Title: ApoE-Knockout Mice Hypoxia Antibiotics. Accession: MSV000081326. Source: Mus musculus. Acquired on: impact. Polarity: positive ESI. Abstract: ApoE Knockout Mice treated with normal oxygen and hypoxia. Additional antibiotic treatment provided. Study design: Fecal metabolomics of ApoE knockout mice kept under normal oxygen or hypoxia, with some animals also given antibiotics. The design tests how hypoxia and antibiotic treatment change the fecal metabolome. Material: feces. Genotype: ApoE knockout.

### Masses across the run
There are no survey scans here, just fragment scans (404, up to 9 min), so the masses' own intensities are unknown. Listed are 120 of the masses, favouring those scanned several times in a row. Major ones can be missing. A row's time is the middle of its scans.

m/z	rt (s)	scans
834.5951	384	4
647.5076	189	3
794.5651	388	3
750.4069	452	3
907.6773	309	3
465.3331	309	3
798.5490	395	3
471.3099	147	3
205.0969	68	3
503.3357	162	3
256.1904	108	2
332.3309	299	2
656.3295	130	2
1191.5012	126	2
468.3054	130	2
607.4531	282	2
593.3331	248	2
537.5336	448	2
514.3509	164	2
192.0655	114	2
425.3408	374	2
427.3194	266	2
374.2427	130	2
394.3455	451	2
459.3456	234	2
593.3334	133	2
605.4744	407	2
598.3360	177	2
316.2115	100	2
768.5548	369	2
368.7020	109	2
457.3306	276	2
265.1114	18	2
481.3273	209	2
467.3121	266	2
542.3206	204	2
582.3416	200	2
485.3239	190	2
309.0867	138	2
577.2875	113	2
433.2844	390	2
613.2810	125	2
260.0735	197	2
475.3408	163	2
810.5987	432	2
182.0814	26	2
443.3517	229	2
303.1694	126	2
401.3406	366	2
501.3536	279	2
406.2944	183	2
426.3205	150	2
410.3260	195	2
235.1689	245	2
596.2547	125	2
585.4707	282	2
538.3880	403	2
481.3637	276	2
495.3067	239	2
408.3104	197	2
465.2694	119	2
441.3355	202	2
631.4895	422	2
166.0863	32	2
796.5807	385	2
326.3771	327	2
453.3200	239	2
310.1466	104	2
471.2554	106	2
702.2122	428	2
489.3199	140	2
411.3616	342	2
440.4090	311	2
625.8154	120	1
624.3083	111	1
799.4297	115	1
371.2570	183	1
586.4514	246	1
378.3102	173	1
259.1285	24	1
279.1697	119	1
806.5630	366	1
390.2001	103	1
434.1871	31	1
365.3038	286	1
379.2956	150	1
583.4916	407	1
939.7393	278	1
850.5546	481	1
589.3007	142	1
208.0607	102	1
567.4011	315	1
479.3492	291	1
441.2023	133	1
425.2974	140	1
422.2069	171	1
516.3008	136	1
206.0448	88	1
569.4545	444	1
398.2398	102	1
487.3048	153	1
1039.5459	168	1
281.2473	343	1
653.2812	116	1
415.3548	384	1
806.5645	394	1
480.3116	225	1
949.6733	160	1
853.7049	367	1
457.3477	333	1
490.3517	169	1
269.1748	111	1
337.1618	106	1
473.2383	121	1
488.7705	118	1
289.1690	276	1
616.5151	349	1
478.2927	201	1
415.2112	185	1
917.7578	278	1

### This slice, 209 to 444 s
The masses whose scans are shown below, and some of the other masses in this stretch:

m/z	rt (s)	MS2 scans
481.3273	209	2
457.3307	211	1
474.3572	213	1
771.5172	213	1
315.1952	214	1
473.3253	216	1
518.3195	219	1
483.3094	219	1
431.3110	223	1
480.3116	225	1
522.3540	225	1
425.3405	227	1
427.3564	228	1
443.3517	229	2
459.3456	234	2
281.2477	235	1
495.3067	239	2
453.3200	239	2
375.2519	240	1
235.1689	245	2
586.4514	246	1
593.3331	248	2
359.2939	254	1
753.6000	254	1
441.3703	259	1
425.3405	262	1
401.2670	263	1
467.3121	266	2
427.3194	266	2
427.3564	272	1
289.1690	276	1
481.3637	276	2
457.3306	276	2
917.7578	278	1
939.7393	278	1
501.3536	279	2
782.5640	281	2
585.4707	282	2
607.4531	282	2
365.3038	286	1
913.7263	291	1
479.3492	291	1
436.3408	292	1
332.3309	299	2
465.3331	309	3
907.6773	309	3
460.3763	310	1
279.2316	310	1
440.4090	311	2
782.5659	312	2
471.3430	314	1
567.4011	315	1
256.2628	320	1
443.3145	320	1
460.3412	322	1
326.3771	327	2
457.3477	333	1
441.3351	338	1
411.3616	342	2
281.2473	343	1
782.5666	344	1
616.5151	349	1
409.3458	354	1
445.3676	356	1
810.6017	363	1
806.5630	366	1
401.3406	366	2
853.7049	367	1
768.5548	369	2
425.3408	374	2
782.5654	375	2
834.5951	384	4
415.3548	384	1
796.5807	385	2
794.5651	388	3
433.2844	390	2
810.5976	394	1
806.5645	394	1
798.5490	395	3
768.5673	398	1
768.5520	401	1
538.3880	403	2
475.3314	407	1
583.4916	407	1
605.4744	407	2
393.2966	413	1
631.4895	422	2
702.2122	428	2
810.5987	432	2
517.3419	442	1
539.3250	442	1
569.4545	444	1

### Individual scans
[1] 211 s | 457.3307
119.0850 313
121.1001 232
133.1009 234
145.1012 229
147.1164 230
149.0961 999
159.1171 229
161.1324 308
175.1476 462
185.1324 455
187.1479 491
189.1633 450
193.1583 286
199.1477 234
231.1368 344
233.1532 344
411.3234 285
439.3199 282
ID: C29H45O4+; most likely C29H44O4 as [M+H]+. No structure assigned.
Fragment ions: 119.0850 C9H11+ | 121.1001 C9H13+ | 133.1009 C10H13+ | 145.1012 C11H13+ | 147.1164 C11H15+ | 149.0961 C10H13O+ | 159.1171 C12H15+ | 161.1324 C12H17+ | 175.1476 C13H19+ | 185.1324 C14H17+ | 187.1479 C14H19+ | 189.1633 C14H21+ | 193.1583 C13H21O+ | 199.1477 C15H19+ | 231.1368 C15H19O2+ | 233.1532 C15H21O2+ | 411.3234 C28H43O2+ loss of CH2O2 | 439.3199 C29H43O3+ loss of H2O
Candidates for C29H44O4 [M+H]+, with the chance of each: 30-Norhederagenin, C=C1CCC2(C(=O)O)CCC3(C)C(=CCC4C5(C)CCC(O)C(C)(CO)C5CCC43C)C2C1: 0.11 | CC(C)=CCCC1=C2C(CC3(C)C2CC(O)C2C4(C)CCC(O)C(C)C4CCC23C)OC1=O: 0.04 | not listed: 0.85

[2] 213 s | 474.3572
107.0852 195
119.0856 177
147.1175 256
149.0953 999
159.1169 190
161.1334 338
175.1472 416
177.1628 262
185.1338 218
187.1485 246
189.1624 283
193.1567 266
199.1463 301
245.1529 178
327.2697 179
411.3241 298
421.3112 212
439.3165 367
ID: Comes out with scan 1, and the two masses fit one molecule, C29H44O4, as [M+H]+ there and [M+NH4]+ here. So this ion is probably C29H48NO4+.
Fragment ions: 107.0852 C8H11+ | 119.0856 C9H11+ | 147.1175 C11H15+ | 149.0953 C10H13O+ | 159.1169 C12H15+ | 161.1334 C12H17+ | 175.1472 C13H19+ | 177.1628 C13H21+ | 185.1338 C14H17+ | 187.1485 C14H19+ | 189.1624 C14H21+ | 245.1529 C16H21O2+ | 327.2697 C23H35O+ | 411.3241 C28H43O2+ loss of CH5NO2 | 421.3112 C29H41O2+ loss of 2 H2O + NH3
Candidates for C29H44O4 [M+NH4]+, with the chance of each: CC(C)=CCCC1=C2C(CC3(C)C2CC(O)C2C4(C)CCC(O)C(C)C4CCC23C)OC1=O: 0.06 | 30-Norhederagenin, C=C1CCC2(C(=O)O)CCC3(C)C(=CCC4C5(C)CCC(O)C(C)(CO)C5CCC43C)C2C1: 0.03 | CC1CCCC2(C(=O)O)CCC3(C)C(=CCC4C5(C)CC(=O)C(O)C(C)(C)C5CCC43C)C12: 0.03 | not listed: 0.88

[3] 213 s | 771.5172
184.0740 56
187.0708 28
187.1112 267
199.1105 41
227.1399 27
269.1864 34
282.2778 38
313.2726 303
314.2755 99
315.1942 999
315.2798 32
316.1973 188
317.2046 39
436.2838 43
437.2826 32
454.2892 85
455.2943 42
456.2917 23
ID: Tentative composition C42H76O10P+.
Fragment ions: 187.1112 C13H15O+ | 313.2726 C19H37O3+

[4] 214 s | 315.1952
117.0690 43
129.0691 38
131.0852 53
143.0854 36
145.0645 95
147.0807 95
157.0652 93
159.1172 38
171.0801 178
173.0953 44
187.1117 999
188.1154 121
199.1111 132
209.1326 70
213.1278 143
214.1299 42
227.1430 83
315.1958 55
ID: [M+H]+, C20H26O3, CC(C)c1ccc2c(c1)C(=O)CC1C(C)(C(=O)O)CCCC21C, 1,4a-dimethyl-9-oxo-7-propan-2-yl-3,4,10,10a-tetrahydro-2H-phenanthrene-1-carboxylic acid [level 2].
Fragment ions: 117.0690 C9H9+ | 129.0691 C10H9+ | 131.0852 C10H11+ | 143.0854 C11H11+ | 145.0645 C10H9O+ | 147.0807 C10H11O+ | 157.0652 C11H9O+ | 159.1172 C12H15+ | 171.0801 C12H11O+ | 173.0953 C12H13O+ | 187.1117 C13H15O+ | 199.1111 C14H15O+ | 209.1326 C16H17+ | 213.1278 C15H17O+ | 227.1430 C16H19O+ loss of C4H8O2 | 315.1958 C20H27O3+ (precursor)

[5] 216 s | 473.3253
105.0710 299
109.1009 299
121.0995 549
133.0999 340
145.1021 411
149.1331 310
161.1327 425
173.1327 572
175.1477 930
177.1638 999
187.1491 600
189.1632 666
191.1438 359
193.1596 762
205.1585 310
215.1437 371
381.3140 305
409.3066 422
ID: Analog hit: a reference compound | C=C(C)C1CCC2(C(=O)O)CCC3(C)C(CCC4C5(C)CCC(=O)C(C)(C)C5C(O)CC43C)C12 | [M+H]+ | delta +1.9793 | +O -CH2. Ion C29H45O5+, neutral C29H44O5. The formula is firmer than the structure.
Fragment ions: 105.0710 C8H9+ | 109.1009 C8H13+ | 145.1021 C11H13+ | 149.1331 C11H17+ | 161.1327 C12H17+ | 173.1327 C13H17+ | 175.1477 C13H19+ | 177.1638 C13H21+ | 187.1491 C14H19+ | 189.1632 C14H21+ | 191.1438 C13H19O+ | 193.1596 C13H21O+ | 205.1585 C14H21O+ | 215.1437 C15H19O+

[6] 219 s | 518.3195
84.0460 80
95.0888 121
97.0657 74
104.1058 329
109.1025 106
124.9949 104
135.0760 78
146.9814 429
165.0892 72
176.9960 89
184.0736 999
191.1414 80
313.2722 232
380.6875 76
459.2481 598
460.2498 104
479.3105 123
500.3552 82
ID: The ion is C24H50NNaO7P+.
Fragment ions: 97.0657 C6H9O+ | 104.1058 C5H14NO+ | 146.9814 C2H5NaO4P+ | 165.0892 C8H14NaO2+ | 176.9960 C5H6O5P+ | 191.1414 C11H20NaO+ | 313.2722 C19H37O3+ | 459.2481 C21H41NaO7P+ loss of C3H9N

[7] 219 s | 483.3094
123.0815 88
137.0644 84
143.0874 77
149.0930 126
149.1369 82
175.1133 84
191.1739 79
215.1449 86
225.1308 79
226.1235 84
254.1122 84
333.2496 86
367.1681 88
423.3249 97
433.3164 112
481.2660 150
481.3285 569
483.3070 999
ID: By mass alone: 123.0815 C8H11O+.

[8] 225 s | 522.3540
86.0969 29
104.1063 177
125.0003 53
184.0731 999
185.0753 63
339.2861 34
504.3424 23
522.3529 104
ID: Level 3: LPC 18:1 | C26H52NO7P | [M+H]+.
Fragment ions: 104.1063 C5H14NO+ | 125.0003 C2H6O4P+ | 184.0731 C5H15NO4P+ | 522.3529 C26H53NO7P+ (precursor)

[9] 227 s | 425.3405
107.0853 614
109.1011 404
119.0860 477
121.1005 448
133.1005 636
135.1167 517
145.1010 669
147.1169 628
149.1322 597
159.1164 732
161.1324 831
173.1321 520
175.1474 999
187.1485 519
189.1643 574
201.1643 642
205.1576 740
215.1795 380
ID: The ion is C29H45O2+.
Fragment ions: 107.0853 C8H11+ | 109.1011 C8H13+ | 119.0860 C9H11+ | 121.1005 C9H13+ | 133.1005 C10H13+ | 135.1167 C10H15+ | 145.1010 C11H13+ | 147.1169 C11H15+ | 149.1322 C11H17+ | 159.1164 C12H15+ | 161.1324 C12H17+ | 173.1321 C13H17+ | 175.1474 C13H19+ | 187.1485 C14H19+ | 189.1643 C14H21+ | 201.1643 C15H21+ | 205.1576 C14H21O+ | 215.1795 C16H23+

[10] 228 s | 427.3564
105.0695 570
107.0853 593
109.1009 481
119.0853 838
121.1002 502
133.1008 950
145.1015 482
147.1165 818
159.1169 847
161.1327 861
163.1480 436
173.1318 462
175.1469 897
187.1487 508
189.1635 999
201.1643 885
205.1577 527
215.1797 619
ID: The ion is C29H47O2+.
Fragment ions: 105.0695 C8H9+ | 107.0853 C8H11+ | 109.1009 C8H13+ | 119.0853 C9H11+ | 121.1002 C9H13+ | 133.1008 C10H13+ | 145.1015 C11H13+ | 147.1165 C11H15+ | 159.1169 C12H15+ | 161.1327 C12H17+ | 163.1480 C12H19+ | 173.1318 C13H17+ | 175.1469 C13H19+ | 187.1487 C14H19+ | 189.1635 C14H21+ | 201.1643 C15H21+ | 205.1577 C14H21O+ | 215.1797 C16H23+

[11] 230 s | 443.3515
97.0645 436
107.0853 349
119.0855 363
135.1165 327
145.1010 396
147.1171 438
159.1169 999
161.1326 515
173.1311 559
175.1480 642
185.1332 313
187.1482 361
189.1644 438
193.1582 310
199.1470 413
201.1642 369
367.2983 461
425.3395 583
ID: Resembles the [M+H]+ spectrum of a known compound (C=C(C)C1CCC2(C(=O)O)CCC3(C)C(CCC4C5(C)CCC(=O)C(C)(C)C5C(O)CC43C)C12, m/z 471.3469); the precursor differs by -CO. Formula C29H46O3, [M+H]+. The formula is firmer than the structure.
Fragment ions: 107.0853 C8H11+ | 119.0855 C9H11+ | 135.1165 C10H15+ | 145.1010 C11H13+ | 147.1171 C11H15+ | 159.1169 C12H15+ | 161.1326 C12H17+ | 175.1480 C13H19+ | 185.1332 C14H17+ | 187.1482 C14H19+ | 189.1644 C14H21+ | 193.1582 C13H21O+ | 199.1470 C15H19+ | 201.1642 C15H21+ | 425.3395 C29H45O2+ loss of H2O

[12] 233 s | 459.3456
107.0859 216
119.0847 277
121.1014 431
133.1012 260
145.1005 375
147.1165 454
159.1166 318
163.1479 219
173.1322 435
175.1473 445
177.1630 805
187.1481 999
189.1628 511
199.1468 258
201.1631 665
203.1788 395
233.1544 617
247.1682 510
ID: C29H47O4+; most likely C29H46O4 as [M+H]+. No structure assigned.
Fragment ions: 107.0859 C8H11+ | 119.0847 C9H11+ | 121.1014 C9H13+ | 133.1012 C10H13+ | 145.1005 C11H13+ | 147.1165 C11H15+ | 159.1166 C12H15+ | 163.1479 C12H19+ | 173.1322 C13H17+ | 175.1473 C13H19+ | 177.1630 C13H21+ | 187.1481 C14H19+ | 189.1628 C14H21+ | 199.1468 C15H19+ | 201.1631 C15H21+ | 203.1788 C15H23+ | 233.1544 C15H21O2+ | 247.1682 C16H23O2+

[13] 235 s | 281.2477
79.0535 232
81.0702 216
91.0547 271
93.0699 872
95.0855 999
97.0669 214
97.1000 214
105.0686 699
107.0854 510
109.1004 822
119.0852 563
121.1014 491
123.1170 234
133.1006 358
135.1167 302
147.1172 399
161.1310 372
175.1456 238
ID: The ion is C18H33O2+.
Fragment ions: 79.0535 C6H7+ | 81.0702 C6H9+ | 91.0547 C7H7+ | 93.0699 C7H9+ | 95.0855 C7H11+ | 97.1000 C7H13+ | 107.0854 C8H11+ | 109.1004 C8H13+ | 119.0852 C9H11+ | 121.1014 C9H13+ | 123.1170 C9H15+ | 133.1006 C10H13+ | 135.1167 C10H15+ | 147.1172 C11H15+

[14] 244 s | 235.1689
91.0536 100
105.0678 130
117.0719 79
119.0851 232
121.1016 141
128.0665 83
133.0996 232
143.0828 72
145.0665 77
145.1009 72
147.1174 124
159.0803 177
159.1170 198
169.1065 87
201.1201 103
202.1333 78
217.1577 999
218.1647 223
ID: The ion is C15H23O2+.
Fragment ions: 91.0536 C7H7+ | 119.0851 C9H11+ | 121.1016 C9H13+ | 145.1009 C11H13+ loss of C4H10O2 | 147.1174 C11H15+ loss of C4H8O2 | 159.1170 C12H15+ loss of C3H8O2 | 217.1577 C15H21O+ loss of H2O

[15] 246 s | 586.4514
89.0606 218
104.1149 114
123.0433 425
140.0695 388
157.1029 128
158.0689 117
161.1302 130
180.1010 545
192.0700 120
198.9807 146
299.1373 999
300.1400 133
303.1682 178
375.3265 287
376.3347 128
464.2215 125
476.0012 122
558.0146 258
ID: By mass alone: 89.0606 C4H9O2+.

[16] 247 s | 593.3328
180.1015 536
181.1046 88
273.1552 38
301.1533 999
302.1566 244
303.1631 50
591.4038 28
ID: The ion is C33H45N4O6+. Class: Tetrapyrroles and derivatives.
Fragment ions: 180.1015 C10H14NO2+ | 301.1533 C17H21N2O3+

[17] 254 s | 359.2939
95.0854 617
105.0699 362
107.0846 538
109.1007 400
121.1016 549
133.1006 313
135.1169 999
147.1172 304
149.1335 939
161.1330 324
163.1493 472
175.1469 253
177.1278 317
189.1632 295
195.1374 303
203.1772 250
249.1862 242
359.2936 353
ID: The ion is C24H39O2+.
Fragment ions: 95.0854 C7H11+ | 105.0699 C8H9+ | 107.0846 C8H11+ | 109.1007 C8H13+ | 121.1016 C9H13+ | 133.1006 C10H13+ | 135.1169 C10H15+ | 147.1172 C11H15+ | 149.1335 C11H17+ | 161.1330 C12H17+ | 163.1493 C12H19+ | 175.1469 C13H19+ | 177.1278 C12H17O+ | 189.1632 C14H21+ | 195.1374 C12H19O2+ | 249.1862 C16H25O2+ | 359.2936 C24H39O2+ (precursor)

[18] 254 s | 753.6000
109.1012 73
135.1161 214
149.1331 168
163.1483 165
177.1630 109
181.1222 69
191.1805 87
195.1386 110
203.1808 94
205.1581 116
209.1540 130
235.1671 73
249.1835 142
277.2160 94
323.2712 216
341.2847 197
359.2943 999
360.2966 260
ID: The ion is C48H81O6+.
Fragment ions: 109.1012 C8H13+ | 135.1161 C10H15+ | 149.1331 C11H17+ | 163.1483 C12H19+ | 177.1630 C13H21+ | 181.1222 C11H17O2+ | 191.1805 C14H23+ | 195.1386 C12H19O2+ | 203.1808 C15H23+ | 205.1581 C14H21O+ | 209.1540 C13H21O2+ | 249.1835 C16H25O2+ | 277.2160 C18H29O2+ | 323.2712 C24H35+ | 341.2847 C24H37O+ | 359.2943 C24H39O2+

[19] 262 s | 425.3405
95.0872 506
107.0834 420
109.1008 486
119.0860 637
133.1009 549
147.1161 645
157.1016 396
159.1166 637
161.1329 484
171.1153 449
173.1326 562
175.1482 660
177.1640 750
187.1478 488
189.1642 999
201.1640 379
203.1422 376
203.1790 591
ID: The ion is C29H45O2+.
Fragment ions: 109.1008 C8H13+ | 119.0860 C9H11+ | 133.1009 C10H13+ | 147.1161 C11H15+ | 157.1016 C12H13+ | 159.1166 C12H15+ | 161.1329 C12H17+ | 173.1326 C13H17+ | 175.1482 C13H19+ | 177.1640 C13H21+ | 187.1478 C14H19+ | 189.1642 C14H21+ | 201.1640 C15H21+ | 203.1422 C14H19O+ | 203.1790 C15H23+

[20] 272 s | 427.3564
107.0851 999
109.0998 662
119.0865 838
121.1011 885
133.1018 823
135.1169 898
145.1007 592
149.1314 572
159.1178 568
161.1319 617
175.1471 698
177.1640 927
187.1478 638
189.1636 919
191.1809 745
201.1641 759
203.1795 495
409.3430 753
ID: The ion is C29H47O2+.
Fragment ions: 107.0851 C8H11+ | 119.0865 C9H11+ | 121.1011 C9H13+ | 133.1018 C10H13+ | 135.1169 C10H15+ | 145.1007 C11H13+ | 149.1314 C11H17+ | 159.1178 C12H15+ | 161.1319 C12H17+ | 175.1471 C13H19+ | 177.1640 C13H21+ | 187.1478 C14H19+ | 189.1636 C14H21+ | 201.1641 C15H21+ | 203.1795 C15H23+

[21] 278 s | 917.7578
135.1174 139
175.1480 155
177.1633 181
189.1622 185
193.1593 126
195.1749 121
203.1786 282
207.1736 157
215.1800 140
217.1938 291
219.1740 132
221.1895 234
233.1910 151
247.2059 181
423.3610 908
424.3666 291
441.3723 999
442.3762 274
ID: The ion is C60H101O6+. Class: Prenol lipids.
Fragment ions: 135.1174 C10H15+ | 175.1480 C13H19+ | 177.1633 C13H21+ | 193.1593 C13H21O+ | 195.1749 C13H23O+ | 203.1786 C15H23+ | 207.1736 C14H23O+ | 215.1800 C16H23+ | 217.1938 C16H25+ | 219.1740 C15H23O+ | 221.1895 C15H25O+ | 233.1910 C16H25O+ | 247.2059 C17H27O+ | 423.3610 C30H47O+ | 441.3723 C30H49O2+

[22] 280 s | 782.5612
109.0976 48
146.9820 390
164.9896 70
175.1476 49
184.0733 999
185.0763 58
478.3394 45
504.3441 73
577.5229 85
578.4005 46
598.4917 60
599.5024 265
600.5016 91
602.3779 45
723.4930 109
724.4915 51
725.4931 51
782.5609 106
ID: The ion is C42H82NNaO8P+. Class: Glycerophospholipids.
Fragment ions: 146.9820 C2H5NaO4P+ | 175.1476 C13H19+ | 723.4930 C39H73NaO8P+ loss of C3H9N | 724.4915 C38H72NNaO8P+ loss of C4H10 | 782.5609 C42H82NNaO8P+ (precursor)

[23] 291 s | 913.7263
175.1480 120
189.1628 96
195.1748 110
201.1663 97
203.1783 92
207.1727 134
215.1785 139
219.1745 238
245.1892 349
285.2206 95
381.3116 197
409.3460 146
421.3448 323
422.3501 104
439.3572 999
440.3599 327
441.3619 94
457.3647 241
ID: The ion is C60H97O6+.
Fragment ions: 175.1480 C13H19+ | 189.1628 C14H21+ | 195.1748 C13H23O+ | 203.1783 C15H23+ | 215.1785 C16H23+ | 219.1745 C15H23O+ | 245.1892 C17H25O+ | 285.2206 C20H29O+ | 409.3460 C29H45O+ | 421.3448 C30H45O+ | 439.3572 C30H47O2+ | 457.3647 C30H49O3+

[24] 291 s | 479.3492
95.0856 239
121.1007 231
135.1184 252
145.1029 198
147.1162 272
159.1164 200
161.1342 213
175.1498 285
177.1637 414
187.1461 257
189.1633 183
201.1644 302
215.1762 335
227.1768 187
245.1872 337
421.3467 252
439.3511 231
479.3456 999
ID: By mass alone: 159.1164 C12H15+, 121.1007 C9H13+, 95.0856 C7H11+.

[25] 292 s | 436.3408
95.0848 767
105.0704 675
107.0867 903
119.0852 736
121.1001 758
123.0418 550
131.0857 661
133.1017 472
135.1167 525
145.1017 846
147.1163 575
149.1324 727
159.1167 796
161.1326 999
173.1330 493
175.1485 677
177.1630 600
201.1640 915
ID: Level 3: related to the [M+NH4]+ ion of 12-Ketolithocholic acid, CC(CCC(=O)O)C1CCC2C3CCC4CC(O)CCC4(C)C3CC(=O)C12C, with +C2H4 (+28.0313 Da). Ion C26H46NO4+, neutral C26H42O4. The formula is firmer than the structure.
Fragment ions: 95.0848 C7H11+ | 105.0704 C8H9+ | 107.0867 C8H11+ | 119.0852 C9H11+ | 121.1001 C9H13+ | 131.0857 C10H11+ | 133.1017 C10H13+ | 135.1167 C10H15+ | 145.1017 C11H13+ | 147.1163 C11H15+ | 149.1324 C11H17+ | 159.1167 C12H15+ | 161.1326 C12H17+ | 173.1330 C13H17+ | 175.1485 C13H19+ | 177.1630 C13H21+ | 201.1640 C15H21+

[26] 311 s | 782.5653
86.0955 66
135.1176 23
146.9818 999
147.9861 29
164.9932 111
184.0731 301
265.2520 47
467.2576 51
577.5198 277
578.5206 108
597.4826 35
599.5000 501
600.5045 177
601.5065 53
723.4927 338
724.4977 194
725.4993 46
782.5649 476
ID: C42H82NNaO8P+; most likely C42H82NO8P as [M+Na]+. No structure assigned.
Fragment ions: 86.0955 C5H12N+ | 146.9818 C2H5NaO4P+ | 164.9932 C2H7NaO5P+ | 723.4927 C39H73NaO8P+ loss of C3H9N | 782.5649 C42H82NNaO8P+ (precursor)

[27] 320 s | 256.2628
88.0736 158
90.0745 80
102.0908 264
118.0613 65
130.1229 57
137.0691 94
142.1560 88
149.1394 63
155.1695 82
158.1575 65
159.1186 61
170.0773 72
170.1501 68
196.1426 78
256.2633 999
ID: Tentative composition C16H34NO+.

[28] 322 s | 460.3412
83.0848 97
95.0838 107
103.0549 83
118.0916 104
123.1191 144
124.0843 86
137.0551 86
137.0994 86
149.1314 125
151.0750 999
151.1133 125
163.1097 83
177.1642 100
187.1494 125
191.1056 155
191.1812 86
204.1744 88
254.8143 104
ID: Tentative composition C28H46NO4+.
Fragment ions: 83.0848 C6H11+ | 103.0549 C8H7+ | 149.1314 C11H17+ | 151.0750 C9H11O2+ | 177.1642 C13H21+ | 187.1494 C14H19+ | 191.1056 C12H15O2+ | 204.1744 C14H22N+

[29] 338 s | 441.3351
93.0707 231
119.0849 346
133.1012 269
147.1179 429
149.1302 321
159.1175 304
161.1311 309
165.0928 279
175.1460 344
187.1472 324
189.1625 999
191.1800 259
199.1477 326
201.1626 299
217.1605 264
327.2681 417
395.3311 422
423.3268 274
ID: The ion is C29H45O3+.
Fragment ions: 93.0707 C7H9+ | 119.0849 C9H11+ | 133.1012 C10H13+ | 147.1179 C11H15+ | 159.1175 C12H15+ | 187.1472 C14H19+ | 189.1625 C14H21+ | 191.1800 C14H23+ | 199.1477 C15H19+ | 201.1626 C15H21+ | 327.2681 C23H35O+ | 395.3311 C28H43O+ loss of CH2O2 | 423.3268 C29H43O2+ loss of H2O
Candidates for C29H44O3 [M+H]+, with the chance of each: CC1(C)CCC2=C(C1)C1CCC3C4(C)CCC(O)C(C)(C=O)C4CCC3(C)C1(C)CC2=O: 0.06 | Camelledionol, CC1(C)CCC2(O)C(=O)CC3(C)C(=CCC4C5(C)CCC(=O)C(C)(C)C5CCC43C)C2C1: 0.06 | 1-Norbetulonic acid, C=C(C)C1CCC2(C(=O)O)CCC3(C)C(CCC4C5(C)CC(=O)C(C)(C)C5CCC43C)C12: 0.04 | CC1CC2C3=CC(=O)C4C5(C)CCC(O)C(C)(C)C5CCC4(C)C3(C)CCC2(C)CC1=O: 0.04 | not listed: 0.80

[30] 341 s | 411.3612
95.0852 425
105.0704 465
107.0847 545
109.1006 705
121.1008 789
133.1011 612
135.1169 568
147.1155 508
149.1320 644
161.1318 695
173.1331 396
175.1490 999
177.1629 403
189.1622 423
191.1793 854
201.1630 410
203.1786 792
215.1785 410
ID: C29H47O+; most likely C29H46O as [M+H]+. No structure assigned.
Fragment ions: 95.0852 C7H11+ | 105.0704 C8H9+ | 107.0847 C8H11+ | 109.1006 C8H13+ | 121.1008 C9H13+ | 133.1011 C10H13+ | 135.1169 C10H15+ | 149.1320 C11H17+ | 161.1318 C12H17+ | 173.1331 C13H17+ | 175.1490 C13H19+ | 177.1629 C13H21+ | 191.1793 C14H23+ | 201.1630 C15H21+ | 203.1786 C15H23+ | 215.1785 C16H23+
Candidates for C29H46O [M+H]+, with the chance of each: CC1(C)CCC2CCC3(C)C(=CCC4C5(C)CCC(=O)C(C)(C)C5CCC43C)C2C1: 0.29 | CC1CCC2(C)CCC3(C)C(=CCC4C5(C)CCC(=O)C(C)C5CCC43C)C2C1C: 0.03 | not listed: 0.68

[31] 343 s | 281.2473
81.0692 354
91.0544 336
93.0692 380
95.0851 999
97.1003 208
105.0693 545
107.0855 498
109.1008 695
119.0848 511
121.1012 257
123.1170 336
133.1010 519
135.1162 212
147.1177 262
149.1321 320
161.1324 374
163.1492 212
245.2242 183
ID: The ion is C18H33O2+.
Fragment ions: 81.0692 C6H9+ | 91.0544 C7H7+ | 93.0692 C7H9+ | 95.0851 C7H11+ | 97.1003 C7H13+ | 105.0693 C8H9+ | 107.0855 C8H11+ | 109.1008 C8H13+ | 119.0848 C9H11+ | 121.1012 C9H13+ | 123.1170 C9H15+ | 133.1010 C10H13+ | 135.1162 C10H15+ | 147.1177 C11H15+ | 149.1321 C11H17+ | 163.1492 C12H19+

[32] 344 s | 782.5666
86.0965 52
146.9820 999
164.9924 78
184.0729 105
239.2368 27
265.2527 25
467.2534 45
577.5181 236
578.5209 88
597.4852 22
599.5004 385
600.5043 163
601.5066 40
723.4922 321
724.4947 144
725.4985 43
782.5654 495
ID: C42H82NNaO8P+; most likely C42H82NO8P as [M+Na]+. No structure assigned.
Fragment ions: 86.0965 C5H12N+ | 146.9820 C2H5NaO4P+ | 164.9924 C2H7NaO5P+ | 467.2534 C23H41NaO6P+ | 723.4922 C39H73NaO8P+ loss of C3H9N | 782.5654 C42H82NNaO8P+ (precursor)

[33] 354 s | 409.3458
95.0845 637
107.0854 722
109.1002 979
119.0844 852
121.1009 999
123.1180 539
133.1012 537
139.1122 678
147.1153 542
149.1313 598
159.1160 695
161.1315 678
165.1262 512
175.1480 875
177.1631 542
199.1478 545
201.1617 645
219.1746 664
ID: The ion is C29H45O+.
Fragment ions: 95.0845 C7H11+ | 107.0854 C8H11+ | 109.1002 C8H13+ | 119.0844 C9H11+ | 121.1009 C9H13+ | 123.1180 C9H15+ | 133.1012 C10H13+ | 139.1122 C9H15O+ | 149.1313 C11H17+ | 159.1160 C12H15+ | 161.1315 C12H17+ | 165.1262 C11H17O+ | 175.1480 C13H19+ | 177.1631 C13H21+ | 199.1478 C15H19+ | 219.1746 C15H23O+

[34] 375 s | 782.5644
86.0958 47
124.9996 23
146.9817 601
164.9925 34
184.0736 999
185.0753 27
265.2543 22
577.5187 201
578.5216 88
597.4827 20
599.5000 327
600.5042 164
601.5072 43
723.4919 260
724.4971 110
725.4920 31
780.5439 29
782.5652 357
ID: The ion is C42H82NNaO8P+.
Fragment ions: 86.0958 C5H12N+ | 146.9817 C2H5NaO4P+ | 723.4919 C39H73NaO8P+ loss of C3H9N | 782.5652 C42H82NNaO8P+ (precursor)

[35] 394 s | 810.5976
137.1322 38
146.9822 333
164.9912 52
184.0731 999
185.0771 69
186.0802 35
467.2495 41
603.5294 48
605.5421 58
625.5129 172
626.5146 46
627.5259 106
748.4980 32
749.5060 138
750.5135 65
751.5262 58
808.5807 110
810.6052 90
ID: C46H85NO8P+; most likely C46H84NO8P as [M+H]+. No structure assigned. Class: Glycerophospholipids.
Fragment ions: 184.0731 C5H15NO4P+ | 625.5129 C34H74O7P+ | 751.5262 C43H76O8P+ loss of C3H9N | 810.6052 C46H85NO8P+ (precursor)

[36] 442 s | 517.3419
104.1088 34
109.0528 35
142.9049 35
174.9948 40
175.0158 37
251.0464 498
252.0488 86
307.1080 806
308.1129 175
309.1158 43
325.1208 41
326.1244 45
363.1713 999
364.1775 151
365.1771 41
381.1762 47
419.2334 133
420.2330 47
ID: C31H50O4P+; most likely C31H49O4P as [M+H]+. No structure assigned.
Fragment ions: 251.0464 C12H12O4P+ | 307.1080 C16H20O4P+ | 363.1713 C20H28O4P+ | 419.2334 C24H36O4P+ loss of C7H14
Candidates for C31H49O4P [M+H]+, with the chance of each: CC(C)OP(=O)(Oc1ccc(C(C)(C)C)cc1C(C)(C)C)Oc1ccc(C(C)(C)C)cc1C(C)(C)C (in silico): 0.14 | CCCOP(=O)(Oc1ccc(C(C)(C)C)cc1C(C)(C)C)Oc1ccc(C(C)(C)C)cc1C(C)(C)C (in silico): 0.06 | not listed: 0.80

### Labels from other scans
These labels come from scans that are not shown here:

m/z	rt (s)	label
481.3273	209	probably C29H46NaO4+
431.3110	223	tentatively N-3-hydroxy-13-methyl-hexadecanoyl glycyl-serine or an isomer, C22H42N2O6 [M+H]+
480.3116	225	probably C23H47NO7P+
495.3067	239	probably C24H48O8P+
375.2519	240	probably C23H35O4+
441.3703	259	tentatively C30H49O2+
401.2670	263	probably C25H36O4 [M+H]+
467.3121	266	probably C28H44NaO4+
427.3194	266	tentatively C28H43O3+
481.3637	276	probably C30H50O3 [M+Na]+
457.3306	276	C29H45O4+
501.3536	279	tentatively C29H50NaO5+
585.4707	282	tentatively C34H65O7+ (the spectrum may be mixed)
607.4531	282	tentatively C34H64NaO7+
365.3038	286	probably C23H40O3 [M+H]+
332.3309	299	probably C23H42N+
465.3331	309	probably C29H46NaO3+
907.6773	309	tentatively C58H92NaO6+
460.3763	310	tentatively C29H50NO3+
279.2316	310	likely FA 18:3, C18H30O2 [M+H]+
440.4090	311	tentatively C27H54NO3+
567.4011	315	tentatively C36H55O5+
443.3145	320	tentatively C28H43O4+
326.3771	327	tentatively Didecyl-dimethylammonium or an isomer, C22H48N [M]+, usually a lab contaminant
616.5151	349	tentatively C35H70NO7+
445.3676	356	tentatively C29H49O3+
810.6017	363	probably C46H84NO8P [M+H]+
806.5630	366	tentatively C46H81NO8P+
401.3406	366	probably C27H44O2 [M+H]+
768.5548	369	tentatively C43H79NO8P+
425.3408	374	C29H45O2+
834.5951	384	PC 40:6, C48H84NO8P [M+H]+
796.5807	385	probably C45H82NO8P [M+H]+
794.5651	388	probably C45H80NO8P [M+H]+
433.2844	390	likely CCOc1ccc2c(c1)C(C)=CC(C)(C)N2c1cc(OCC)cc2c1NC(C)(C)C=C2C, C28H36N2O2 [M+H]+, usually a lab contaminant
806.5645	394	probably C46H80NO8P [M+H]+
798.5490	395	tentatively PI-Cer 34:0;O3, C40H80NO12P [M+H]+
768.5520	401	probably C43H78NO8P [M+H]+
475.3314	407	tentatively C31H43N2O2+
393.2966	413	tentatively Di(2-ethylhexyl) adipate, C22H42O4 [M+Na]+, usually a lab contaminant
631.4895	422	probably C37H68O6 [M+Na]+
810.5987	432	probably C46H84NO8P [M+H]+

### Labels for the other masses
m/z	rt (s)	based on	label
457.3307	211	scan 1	probably C29H44O4 [M+H]+
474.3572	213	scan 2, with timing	probably [M+NH4]+ of the molecule that gives 457.3307 (C29H44O4)
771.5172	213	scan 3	tentatively C42H76O10P+
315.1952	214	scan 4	putatively 1,4a-dimethyl-9-oxo-7-propan-2-yl-3,4,10,10a-tetrahydro-2H-phenanthrene-1-carboxylic acid, C20H26O3 [M+H]+
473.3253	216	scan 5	probably C29H44O5 [M+H]+
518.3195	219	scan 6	C24H50NNaO7P+
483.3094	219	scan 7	no label
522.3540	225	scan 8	LPC 18:1, C26H52NO7P [M+H]+
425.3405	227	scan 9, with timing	probably [M+H-H2O]+ of the molecule that gives 443.3517 (C29H46O3)
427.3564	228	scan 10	C29H47O2+
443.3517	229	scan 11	probably C29H46O3 [M+H]+
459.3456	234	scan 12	probably C29H46O4 [M+H]+
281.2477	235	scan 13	C18H33O2+
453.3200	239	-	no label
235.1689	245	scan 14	C15H23O2+
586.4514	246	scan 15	no label
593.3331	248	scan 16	C33H45N4O6+
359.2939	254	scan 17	C24H39O2+
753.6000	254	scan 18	C48H81O6+
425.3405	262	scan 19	C29H45O2+
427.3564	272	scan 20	C29H47O2+
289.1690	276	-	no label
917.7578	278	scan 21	C60H101O6+
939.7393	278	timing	probably [2M+Na]+ of the molecule that gives 481.3637 (C30H50O3)
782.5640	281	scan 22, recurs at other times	C42H82NNaO8P+ (perhaps background, or a peak's tail)
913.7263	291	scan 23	C60H97O6+
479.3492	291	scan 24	no label
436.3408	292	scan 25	probably C26H42O4 [M+NH4]+
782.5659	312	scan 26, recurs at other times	probably C42H82NO8P [M+Na]+ (perhaps background, or a peak's tail)
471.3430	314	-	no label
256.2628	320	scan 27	tentatively C16H34NO+
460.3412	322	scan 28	tentatively C28H46NO4+
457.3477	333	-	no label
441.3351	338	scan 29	C29H45O3+
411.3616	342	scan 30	probably C29H46O [M+H]+
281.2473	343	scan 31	C18H33O2+
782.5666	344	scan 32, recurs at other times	probably C42H82NO8P [M+Na]+ (perhaps background, or a peak's tail)
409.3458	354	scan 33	C29H45O+
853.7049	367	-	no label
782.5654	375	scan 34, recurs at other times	C42H82NNaO8P+ (perhaps background, or a peak's tail)
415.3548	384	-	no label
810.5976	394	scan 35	probably C46H84NO8P [M+H]+
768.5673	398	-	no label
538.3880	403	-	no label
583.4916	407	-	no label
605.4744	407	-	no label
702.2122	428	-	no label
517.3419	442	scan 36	probably C31H49O4P [M+H]+
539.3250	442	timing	probably [M+Na]+ of the molecule that gives 517.3419 (C31H49O4P)
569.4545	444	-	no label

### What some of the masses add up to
- At 211 s, 2 masses probably come from one molecule, C29H44O4: 457.3307 [M+H]+ and 474.3572 [M+NH4]+.
- At 229 s, 2 masses probably come from one molecule, C29H46O3: 443.3517 [M+H]+ and 425.3405 [M+H-H2O]+.
- At 276 s, 2 masses probably come from one molecule, C30H50O3: 481.3637 [M+Na]+ and 939.7393 [2M+Na]+.
- At 442 s, 2 masses probably come from one molecule, C31H49O4P: 517.3419 [M+H]+ and 539.3250 [M+Na]+.